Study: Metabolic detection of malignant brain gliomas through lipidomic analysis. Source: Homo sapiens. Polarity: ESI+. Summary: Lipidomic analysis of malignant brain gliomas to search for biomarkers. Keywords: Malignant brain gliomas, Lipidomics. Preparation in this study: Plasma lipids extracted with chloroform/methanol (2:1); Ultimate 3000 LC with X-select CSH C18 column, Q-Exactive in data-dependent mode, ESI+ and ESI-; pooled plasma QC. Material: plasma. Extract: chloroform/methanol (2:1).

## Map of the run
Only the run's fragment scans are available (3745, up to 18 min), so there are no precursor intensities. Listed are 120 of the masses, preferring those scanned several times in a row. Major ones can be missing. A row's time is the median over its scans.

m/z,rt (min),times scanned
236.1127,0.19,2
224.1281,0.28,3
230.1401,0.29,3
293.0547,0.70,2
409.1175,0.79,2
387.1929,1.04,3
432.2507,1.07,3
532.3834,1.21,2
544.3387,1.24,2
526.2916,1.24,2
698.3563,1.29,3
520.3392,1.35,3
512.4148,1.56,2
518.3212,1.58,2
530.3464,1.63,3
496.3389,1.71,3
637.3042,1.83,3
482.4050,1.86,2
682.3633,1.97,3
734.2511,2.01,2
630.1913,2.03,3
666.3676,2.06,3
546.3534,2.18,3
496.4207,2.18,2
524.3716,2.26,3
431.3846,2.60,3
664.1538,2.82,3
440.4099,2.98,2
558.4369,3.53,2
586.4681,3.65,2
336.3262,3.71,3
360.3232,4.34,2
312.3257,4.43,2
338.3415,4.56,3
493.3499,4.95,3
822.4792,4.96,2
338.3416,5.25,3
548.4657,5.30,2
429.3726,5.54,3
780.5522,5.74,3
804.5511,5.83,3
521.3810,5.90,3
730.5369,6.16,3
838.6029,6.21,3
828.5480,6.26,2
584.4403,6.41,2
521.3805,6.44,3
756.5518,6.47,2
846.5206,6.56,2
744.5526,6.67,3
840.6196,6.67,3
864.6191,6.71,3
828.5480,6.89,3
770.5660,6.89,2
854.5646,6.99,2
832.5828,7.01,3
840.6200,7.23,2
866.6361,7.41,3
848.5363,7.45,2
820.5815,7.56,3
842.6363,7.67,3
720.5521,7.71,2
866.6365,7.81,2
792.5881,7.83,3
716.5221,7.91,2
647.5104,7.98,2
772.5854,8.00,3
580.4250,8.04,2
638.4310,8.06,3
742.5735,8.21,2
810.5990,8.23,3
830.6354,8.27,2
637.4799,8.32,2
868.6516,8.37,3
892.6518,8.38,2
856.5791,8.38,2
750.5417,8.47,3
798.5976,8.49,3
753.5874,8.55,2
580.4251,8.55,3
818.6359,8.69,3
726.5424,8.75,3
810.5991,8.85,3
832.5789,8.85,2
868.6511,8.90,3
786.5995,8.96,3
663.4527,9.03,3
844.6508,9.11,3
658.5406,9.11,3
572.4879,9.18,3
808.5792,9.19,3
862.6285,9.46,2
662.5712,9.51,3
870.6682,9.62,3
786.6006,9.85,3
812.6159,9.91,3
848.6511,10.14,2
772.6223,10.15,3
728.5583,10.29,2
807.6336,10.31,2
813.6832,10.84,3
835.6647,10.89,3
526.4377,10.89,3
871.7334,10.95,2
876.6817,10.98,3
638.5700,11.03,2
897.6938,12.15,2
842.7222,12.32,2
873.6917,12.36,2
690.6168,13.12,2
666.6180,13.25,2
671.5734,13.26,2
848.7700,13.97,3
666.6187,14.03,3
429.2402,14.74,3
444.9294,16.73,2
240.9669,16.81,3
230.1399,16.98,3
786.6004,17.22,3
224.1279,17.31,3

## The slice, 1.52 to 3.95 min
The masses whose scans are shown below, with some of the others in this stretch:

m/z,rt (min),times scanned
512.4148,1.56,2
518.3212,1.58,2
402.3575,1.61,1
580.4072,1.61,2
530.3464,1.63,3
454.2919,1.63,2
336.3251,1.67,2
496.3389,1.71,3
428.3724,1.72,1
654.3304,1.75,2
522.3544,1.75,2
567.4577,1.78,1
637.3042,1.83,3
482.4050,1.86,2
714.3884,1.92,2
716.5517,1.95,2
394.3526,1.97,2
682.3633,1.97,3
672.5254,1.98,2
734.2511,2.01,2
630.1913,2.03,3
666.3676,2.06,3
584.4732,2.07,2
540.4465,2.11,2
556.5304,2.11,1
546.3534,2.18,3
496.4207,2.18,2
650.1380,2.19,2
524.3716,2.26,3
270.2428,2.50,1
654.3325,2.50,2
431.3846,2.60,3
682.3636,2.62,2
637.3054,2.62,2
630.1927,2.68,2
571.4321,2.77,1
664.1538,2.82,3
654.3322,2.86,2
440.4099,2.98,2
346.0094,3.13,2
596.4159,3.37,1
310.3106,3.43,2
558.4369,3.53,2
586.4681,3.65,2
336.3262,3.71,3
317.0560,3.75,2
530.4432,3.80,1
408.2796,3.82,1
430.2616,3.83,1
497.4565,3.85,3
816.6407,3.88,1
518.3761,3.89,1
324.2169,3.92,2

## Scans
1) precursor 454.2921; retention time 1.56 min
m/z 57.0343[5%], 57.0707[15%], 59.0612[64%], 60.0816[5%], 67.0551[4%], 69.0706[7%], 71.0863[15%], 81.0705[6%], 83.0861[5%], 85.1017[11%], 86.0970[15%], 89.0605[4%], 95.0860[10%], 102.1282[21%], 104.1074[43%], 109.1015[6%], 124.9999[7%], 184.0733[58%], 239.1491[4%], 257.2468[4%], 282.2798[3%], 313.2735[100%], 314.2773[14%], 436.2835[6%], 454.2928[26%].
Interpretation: The ion is C21H45NO7P+. Likely class: Glycerophospholipids.
Peak assignments:
- 57.0343 = C3H5O+
- 57.0707 = C4H9+
- 60.0816 = C3H10N+
- 69.0706 = C5H9+
- 71.0863 = C5H11+
- 81.0705 = C6H9+
- 83.0861 = C6H11+
- 85.1017 = C6H13+
- 86.0970 = C5H12N+
- 95.0860 = C7H11+
- 102.1282 = C6H16N+
- 104.1074 = C5H14NO+
- 109.1015 = C8H13+
- 124.9999 = C2H6O4P+
- 184.0733 = C5H15NO4P+
- 313.2735 = C19H37O3+
- 436.2835 = C21H43NO6P+ (loss of H2O)
- 454.2928 = C21H45NO7P+ precursor

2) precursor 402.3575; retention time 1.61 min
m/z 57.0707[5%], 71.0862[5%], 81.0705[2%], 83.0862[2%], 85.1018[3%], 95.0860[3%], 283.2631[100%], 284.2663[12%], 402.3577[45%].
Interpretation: The ion is C23H48NO4+.
Possible structures for C23H48NO4 [M]+ (probability):
- 2-hexadecanoyloxyethyl-bis(2-hydroxyethyl)-methylazanium, CCCCCCCCCCCCCCCC(=O)OCC[N+](C)(CCO)CCO: 37%
- not listed: 63%
Peak assignments:
- 57.0707 = C4H9+
- 71.0862 = C5H11+
- 283.2631 = C18H35O2+
- 402.3577 = C23H48NO4+ precursor

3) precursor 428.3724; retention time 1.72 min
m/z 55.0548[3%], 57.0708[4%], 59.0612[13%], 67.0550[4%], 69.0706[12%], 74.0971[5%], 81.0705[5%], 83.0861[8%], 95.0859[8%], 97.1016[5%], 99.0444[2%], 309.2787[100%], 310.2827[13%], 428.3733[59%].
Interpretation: The ion is C25H50NO4+.
Possible structures for C25H50NO4 [M]+ (probability):
- CCCCCCCCC=CCCCCCCCC(=O)OCC[N+](C)(C)CC(O)CO: 10%
- CCCCCCCCC=CCCCCCCCC(=O)OCC[N+](C)(CCO)CCO: 8%
- CCCCCCCCCCCCCCCC(CC(=O)OCC[N+](C)(C)C)OC(C)=O (in silico): 6%
- not listed: 76%
Peak assignments:
- 69.0706 = C5H9+
- 74.0971 = C4H12N+
- 81.0705 = C6H9+
- 83.0861 = C6H11+
- 95.0859 = C7H11+
- 97.1016 = C7H13+
- 309.2787 = C20H37O2+
- 428.3733 = C25H50NO4+ precursor

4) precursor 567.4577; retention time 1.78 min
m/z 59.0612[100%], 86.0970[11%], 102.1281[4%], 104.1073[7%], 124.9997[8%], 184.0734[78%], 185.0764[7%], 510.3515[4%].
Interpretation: Fragments with one fitting formula: 104.1073 C5H14NO+, 86.0970 C5H12N+, 59.0612 C2H7N2+.

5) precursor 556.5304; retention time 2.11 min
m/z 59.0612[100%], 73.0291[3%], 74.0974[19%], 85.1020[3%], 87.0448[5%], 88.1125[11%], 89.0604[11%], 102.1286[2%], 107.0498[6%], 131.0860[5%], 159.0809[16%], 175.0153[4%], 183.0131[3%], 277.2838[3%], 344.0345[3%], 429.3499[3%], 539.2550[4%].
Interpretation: Fragments with one fitting formula: 107.0498 C7H7O+, 89.0604 C4H9O2+, 88.1125 C5H14N+, 87.0448 C4H7O2+, 74.0974 C4H12N+, 59.0612 C2H7N2+.

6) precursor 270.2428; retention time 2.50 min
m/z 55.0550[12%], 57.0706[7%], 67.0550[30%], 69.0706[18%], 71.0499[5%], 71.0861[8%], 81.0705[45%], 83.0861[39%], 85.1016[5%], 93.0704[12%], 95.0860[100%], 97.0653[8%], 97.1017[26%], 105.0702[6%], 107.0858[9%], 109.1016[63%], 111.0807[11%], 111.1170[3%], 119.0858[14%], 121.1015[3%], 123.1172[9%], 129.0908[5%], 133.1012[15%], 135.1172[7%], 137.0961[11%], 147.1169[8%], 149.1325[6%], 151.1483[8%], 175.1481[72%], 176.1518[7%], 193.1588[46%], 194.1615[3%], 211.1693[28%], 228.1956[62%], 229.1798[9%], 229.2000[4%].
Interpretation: The ion is C16H32NO2+.
Peak assignments:
- 55.0550 = C4H7+
- 57.0706 = C4H9+
- 67.0550 = C5H7+
- 69.0706 = C5H9+
- 71.0499 = C4H7O+
- 71.0861 = C5H11+
- 81.0705 = C6H9+
- 83.0861 = C6H11+
- 85.1016 = C6H13+
- 93.0704 = C7H9+
- 95.0860 = C7H11+
- 97.0653 = C6H9O+
- 97.1017 = C7H13+
- 105.0702 = C8H9+
- 107.0858 = C8H11+
- 109.1016 = C8H13+
- 111.0807 = C7H11O+
- 119.0858 = C9H11+
- 123.1172 = C9H15+
- 129.0908 = C7H13O2+
- 133.1012 = C10H13+
- 135.1172 = C10H15+
- 137.0961 = C9H13O+
- 147.1169 = C11H15+
- 151.1483 = C11H19+
- 175.1481 = C13H19+
- 193.1588 = C13H21O+
- 211.1693 = C13H23O2+ (loss of C3H9N)
- 228.1956 = C13H26NO2+ (loss of C3H6)

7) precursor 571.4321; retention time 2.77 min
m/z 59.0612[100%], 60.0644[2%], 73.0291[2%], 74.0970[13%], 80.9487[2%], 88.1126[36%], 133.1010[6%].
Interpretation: Fragments with one fitting formula: 133.1010 C10H13+, 88.1126 C5H14N+, 74.0970 C4H12N+, 59.0612 C2H7N2+. Candidate ion formulas, none certain: C31H59N2O7+, score 0.19.

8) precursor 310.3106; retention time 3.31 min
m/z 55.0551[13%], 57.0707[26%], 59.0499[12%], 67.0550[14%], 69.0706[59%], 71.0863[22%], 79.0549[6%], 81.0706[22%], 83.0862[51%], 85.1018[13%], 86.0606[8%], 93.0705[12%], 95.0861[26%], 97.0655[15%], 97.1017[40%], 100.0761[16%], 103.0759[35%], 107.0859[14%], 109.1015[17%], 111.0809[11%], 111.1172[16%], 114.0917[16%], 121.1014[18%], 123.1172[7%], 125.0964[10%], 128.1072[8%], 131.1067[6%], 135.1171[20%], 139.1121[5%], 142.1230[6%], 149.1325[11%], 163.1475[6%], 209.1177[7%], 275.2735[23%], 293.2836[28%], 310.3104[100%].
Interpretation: The ion is C20H40NO+. Likely class: Fatty Acyls.
Peak assignments:
- 55.0551 = C4H7+
- 57.0707 = C4H9+
- 59.0499 = C3H7O+
- 67.0550 = C5H7+
- 69.0706 = C5H9+
- 71.0863 = C5H11+
- 79.0549 = C6H7+
- 81.0706 = C6H9+
- 83.0862 = C6H11+
- 85.1018 = C6H13+
- 86.0606 = C4H8NO+
- 93.0705 = C7H9+
- 95.0861 = C7H11+
- 97.0655 = C6H9O+
- 97.1017 = C7H13+
- 100.0761 = C5H10NO+
- 107.0859 = C8H11+
- 109.1015 = C8H13+
- 111.0809 = C7H11O+
- 111.1172 = C8H15+
- 114.0917 = C6H12NO+
- 121.1014 = C9H13+
- 123.1172 = C9H15+
- 125.0964 = C8H13O+
- 128.1072 = C7H14NO+
- 135.1171 = C10H15+
- 139.1121 = C9H15O+
- 142.1230 = C8H16NO+
- 149.1325 = C11H17+
- 275.2735 = C20H35+ (loss of H2O + NH3)
- 293.2836 = C20H37O+ (loss of NH3)
- 310.3104 = C20H40NO+ precursor

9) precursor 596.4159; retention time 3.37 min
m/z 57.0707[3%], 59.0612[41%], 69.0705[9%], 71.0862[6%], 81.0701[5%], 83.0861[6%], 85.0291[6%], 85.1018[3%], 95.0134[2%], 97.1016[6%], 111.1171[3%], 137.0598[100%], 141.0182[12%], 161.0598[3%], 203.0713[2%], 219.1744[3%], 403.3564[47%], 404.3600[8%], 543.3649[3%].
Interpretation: Ion C33H58NO8+, likely [M+NH4]+ of C33H54O8; structure open.
Peak assignments:
- 69.0705 = C5H9+
- 71.0862 = C5H11+
- 81.0701 = C6H9+
- 83.0861 = C6H11+
- 85.0291 = C4H5O2+
- 97.1016 = C7H13+
- 137.0598 = C8H9O2+
- 141.0182 = C6H5O4+
- 403.3564 = C27H47O2+

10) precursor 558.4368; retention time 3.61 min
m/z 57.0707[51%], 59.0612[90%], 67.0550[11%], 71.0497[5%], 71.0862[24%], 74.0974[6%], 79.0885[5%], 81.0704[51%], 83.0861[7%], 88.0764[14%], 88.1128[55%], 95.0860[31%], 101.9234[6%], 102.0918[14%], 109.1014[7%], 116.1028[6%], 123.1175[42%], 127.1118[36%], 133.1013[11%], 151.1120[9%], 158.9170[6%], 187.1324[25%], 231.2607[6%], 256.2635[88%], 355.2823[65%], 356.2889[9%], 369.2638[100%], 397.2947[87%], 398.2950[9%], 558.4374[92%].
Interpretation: The ion is C31H60NO7+. Likely class: Glycerolipids.
Peak assignments:
- 57.0707 = C4H9+
- 67.0550 = C5H7+
- 71.0497 = C4H7O+
- 71.0862 = C5H11+
- 81.0704 = C6H9+
- 83.0861 = C6H11+
- 95.0860 = C7H11+
- 109.1014 = C8H13+
- 123.1175 = C9H15+
- 127.1118 = C8H15O+
- 133.1013 = C10H13+
- 151.1120 = C10H15O+
- 187.1324 = C10H19O3+
- 256.2635 = C16H34NO+
- 369.2638 = C21H37O5+
- 397.2947 = C23H41O5+
- 558.4374 = C31H60NO7+ precursor

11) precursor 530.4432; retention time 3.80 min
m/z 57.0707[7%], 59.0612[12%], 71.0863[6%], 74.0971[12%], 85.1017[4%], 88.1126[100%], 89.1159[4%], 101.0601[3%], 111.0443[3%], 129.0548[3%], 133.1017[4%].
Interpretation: Fragments with one fitting formula: 88.1126 C5H14N+, 74.0971 C4H12N+, 71.0863 C5H11+, 59.0612 C2H7N2+, 57.0707 C4H9+. Candidate ion formulas, none certain: C30H60NO6+, score 0.31.

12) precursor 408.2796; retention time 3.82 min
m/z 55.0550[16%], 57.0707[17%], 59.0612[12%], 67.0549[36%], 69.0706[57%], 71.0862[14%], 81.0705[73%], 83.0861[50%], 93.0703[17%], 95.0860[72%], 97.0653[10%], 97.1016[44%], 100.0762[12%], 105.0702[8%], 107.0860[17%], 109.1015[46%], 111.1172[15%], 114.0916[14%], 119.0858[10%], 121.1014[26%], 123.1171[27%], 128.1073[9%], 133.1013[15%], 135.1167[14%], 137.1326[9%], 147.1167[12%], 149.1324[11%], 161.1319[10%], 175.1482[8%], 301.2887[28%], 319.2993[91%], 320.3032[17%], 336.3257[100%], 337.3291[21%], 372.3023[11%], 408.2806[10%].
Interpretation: Fragments with one fitting formula: 149.1324 C11H17+, 147.1167 C11H15+, 137.1326 C10H17+, 135.1167 C10H15+, 133.1013 C10H13+, 123.1171 C9H15+, 121.1014 C9H13+, 119.0858 C9H11+, 111.1172 C8H15+, 109.1015 C8H13+, 107.0860 C8H11+, 105.0702 C8H9+, 97.1016 C7H13+, 95.0860 C7H11+, 93.0703 C7H9+, 83.0861 C6H11+, 81.0705 C6H9+, 71.0862 C5H11+, 69.0706 C5H9+, 67.0549 C5H7+, 59.0612 C2H7N2+, 57.0707 C4H9+, 55.0550 C4H7+.

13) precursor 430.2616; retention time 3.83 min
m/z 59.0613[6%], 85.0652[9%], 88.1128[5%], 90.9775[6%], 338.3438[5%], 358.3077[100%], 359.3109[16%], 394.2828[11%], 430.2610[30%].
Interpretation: Fragments with one fitting formula: 88.1128 C5H14N+, 59.0613 C2H7N2+.

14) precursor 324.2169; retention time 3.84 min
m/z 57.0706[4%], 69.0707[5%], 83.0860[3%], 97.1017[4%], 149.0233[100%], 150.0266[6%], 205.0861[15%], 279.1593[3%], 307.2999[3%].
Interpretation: Tentatively 2-O-(3-methylbutyl) 1-O-pentyl benzene-1,2-dicarboxylate, CCCCCOC(=O)c1ccccc1C(=O)OCCC(C)C or a related isomer (C18H26O4, [M+NH4]+). Likely class: Benzene and substituted derivatives.
Peak assignments:
- 69.0707 = C5H9+
- 149.0233 = C8H5O3+

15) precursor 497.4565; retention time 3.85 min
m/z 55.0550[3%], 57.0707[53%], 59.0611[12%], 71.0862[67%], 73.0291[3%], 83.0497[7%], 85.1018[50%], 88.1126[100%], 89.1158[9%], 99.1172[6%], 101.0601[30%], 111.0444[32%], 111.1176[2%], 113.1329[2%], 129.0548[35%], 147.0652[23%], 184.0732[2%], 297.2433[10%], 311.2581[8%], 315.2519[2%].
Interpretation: The ion is C31H61O4+. Likely class: Fatty Acyls.
Peak assignments:
- 57.0707 = C4H9+
- 71.0862 = C5H11+
- 83.0497 = C5H7O+
- 85.1018 = C6H13+
- 99.1172 = C7H15+
- 101.0601 = C5H9O2+
- 111.0444 = C6H7O2+
- 129.0548 = C6H9O3+
- 147.0652 = C6H11O4+
- 297.2433 = C18H33O3+
- 311.2581 = C19H35O3+

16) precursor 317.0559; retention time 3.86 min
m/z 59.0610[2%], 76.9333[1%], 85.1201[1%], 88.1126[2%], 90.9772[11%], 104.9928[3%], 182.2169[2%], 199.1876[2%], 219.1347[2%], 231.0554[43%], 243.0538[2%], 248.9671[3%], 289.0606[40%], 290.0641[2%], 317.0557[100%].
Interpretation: Neutral losses: C3H2O3 to 231.0554. Fragments with one fitting formula: 59.0610 C2H7N2+.

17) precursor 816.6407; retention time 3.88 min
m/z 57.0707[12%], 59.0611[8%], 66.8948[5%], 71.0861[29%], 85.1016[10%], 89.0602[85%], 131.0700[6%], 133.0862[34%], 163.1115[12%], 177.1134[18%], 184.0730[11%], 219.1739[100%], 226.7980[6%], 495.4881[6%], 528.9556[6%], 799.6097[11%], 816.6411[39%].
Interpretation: Tentatively CCCCCCCCCCCCCCCCCCOCCOCCOCCOCCOCCOCCOCCOCCOCCOCCOCCOCCO or a related isomer (C42H86O13, [M+NH4]+). Likely class: Organooxygen compounds.
Peak assignments:
- 57.0707 = C4H9+
- 71.0861 = C5H11+
- 85.1016 = C6H13+
- 89.0602 = C4H9O2+
- 131.0700 = C6H11O3+
- 133.0862 = C6H13O3+
- 163.1115 = C11H15O+
- 177.1134 = C8H17O4+
- 219.1739 = C15H23O+
- 816.6411 = C42H90NO13+ precursor

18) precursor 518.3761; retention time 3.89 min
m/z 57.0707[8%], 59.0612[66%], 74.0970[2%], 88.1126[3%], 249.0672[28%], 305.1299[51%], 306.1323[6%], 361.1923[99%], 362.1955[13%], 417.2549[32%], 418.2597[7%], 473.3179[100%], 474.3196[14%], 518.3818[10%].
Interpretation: Fragments with one fitting formula: 59.0612 C2H7N2+, 57.0707 C4H9+.

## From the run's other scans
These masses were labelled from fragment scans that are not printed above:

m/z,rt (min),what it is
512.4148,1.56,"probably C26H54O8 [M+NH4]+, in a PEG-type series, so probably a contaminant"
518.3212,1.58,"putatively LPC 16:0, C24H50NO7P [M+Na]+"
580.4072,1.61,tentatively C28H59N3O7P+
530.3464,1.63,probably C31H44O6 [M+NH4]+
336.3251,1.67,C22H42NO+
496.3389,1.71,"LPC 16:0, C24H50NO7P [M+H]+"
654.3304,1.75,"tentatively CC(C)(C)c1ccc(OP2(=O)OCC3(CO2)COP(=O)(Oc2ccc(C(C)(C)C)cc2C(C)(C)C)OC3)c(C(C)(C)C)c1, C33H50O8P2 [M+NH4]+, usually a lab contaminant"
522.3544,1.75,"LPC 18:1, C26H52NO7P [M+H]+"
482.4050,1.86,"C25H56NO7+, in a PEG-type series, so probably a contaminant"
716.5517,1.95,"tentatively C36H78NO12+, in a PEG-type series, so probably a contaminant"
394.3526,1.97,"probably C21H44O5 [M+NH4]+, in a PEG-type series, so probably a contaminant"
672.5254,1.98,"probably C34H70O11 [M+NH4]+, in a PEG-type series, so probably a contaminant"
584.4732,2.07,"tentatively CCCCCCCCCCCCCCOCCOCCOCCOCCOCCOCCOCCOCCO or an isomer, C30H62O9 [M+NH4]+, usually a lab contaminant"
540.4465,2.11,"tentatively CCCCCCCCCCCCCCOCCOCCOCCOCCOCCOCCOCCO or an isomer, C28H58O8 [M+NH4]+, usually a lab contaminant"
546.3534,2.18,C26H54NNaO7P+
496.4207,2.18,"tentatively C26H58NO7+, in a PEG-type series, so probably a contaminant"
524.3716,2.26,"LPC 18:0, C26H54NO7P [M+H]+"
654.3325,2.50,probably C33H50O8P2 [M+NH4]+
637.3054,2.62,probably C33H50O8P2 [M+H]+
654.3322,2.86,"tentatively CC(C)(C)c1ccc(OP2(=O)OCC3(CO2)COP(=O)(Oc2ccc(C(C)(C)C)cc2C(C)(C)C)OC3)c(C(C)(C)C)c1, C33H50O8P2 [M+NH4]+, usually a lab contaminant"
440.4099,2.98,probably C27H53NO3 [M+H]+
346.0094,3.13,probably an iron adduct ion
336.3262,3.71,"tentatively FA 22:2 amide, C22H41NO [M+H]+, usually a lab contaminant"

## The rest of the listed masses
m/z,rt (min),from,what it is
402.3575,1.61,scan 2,C23H48NO4+
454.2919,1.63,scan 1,C21H45NO7P+
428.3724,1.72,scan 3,C25H50NO4+
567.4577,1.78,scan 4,unassigned
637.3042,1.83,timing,"probably [M+H]+ of the molecule that gives 654.3304 (C33H50O8P2), usually a lab contaminant"
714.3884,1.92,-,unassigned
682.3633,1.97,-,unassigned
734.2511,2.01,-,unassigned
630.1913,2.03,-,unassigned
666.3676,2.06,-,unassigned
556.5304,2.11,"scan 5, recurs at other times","unassigned (perhaps background, or a peak's tail)"
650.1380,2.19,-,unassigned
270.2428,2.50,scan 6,C16H32NO2+
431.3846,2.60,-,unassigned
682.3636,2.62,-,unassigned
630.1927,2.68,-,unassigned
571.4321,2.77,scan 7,unassigned
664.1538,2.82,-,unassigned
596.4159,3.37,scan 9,probably C33H54O8 [M+NH4]+
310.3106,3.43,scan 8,C20H40NO+
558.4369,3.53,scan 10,C31H60NO7+
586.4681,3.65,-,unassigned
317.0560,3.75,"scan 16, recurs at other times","unassigned (perhaps background, or a peak's tail)"
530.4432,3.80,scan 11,unassigned
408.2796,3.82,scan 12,unassigned
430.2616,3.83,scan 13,unassigned
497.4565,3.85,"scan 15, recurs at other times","C31H61O4+ (perhaps background, or a peak's tail)"
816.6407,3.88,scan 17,"tentatively CCCCCCCCCCCCCCCCCCOCCOCCOCCOCCOCCOCCOCCOCCOCCOCCOCCOCCO or an isomer, C42H86O13 [M+NH4]+, usually a lab contaminant"
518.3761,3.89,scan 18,unassigned
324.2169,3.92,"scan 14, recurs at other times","tentatively 2-O-(3-methylbutyl) 1-O-pentyl benzene-1,2-dicarboxylate or an isomer, C18H26O4 [M+NH4]+, usually a lab contaminant (perhaps background, or a peak's tail)"

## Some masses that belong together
- At 1.75 min, 2 masses probably come from one molecule, tentatively CC(C)(C)c1ccc(OP2(=O)OCC3(CO2)COP(=O)(Oc2ccc(C(C)(C)C)cc2C(C)(C)C)OC3)c(C(C)(C)C)c1 (C33H50O8P2), usually a lab contaminant: 654.3304 [M+NH4]+ and 637.3042 [M+H]+.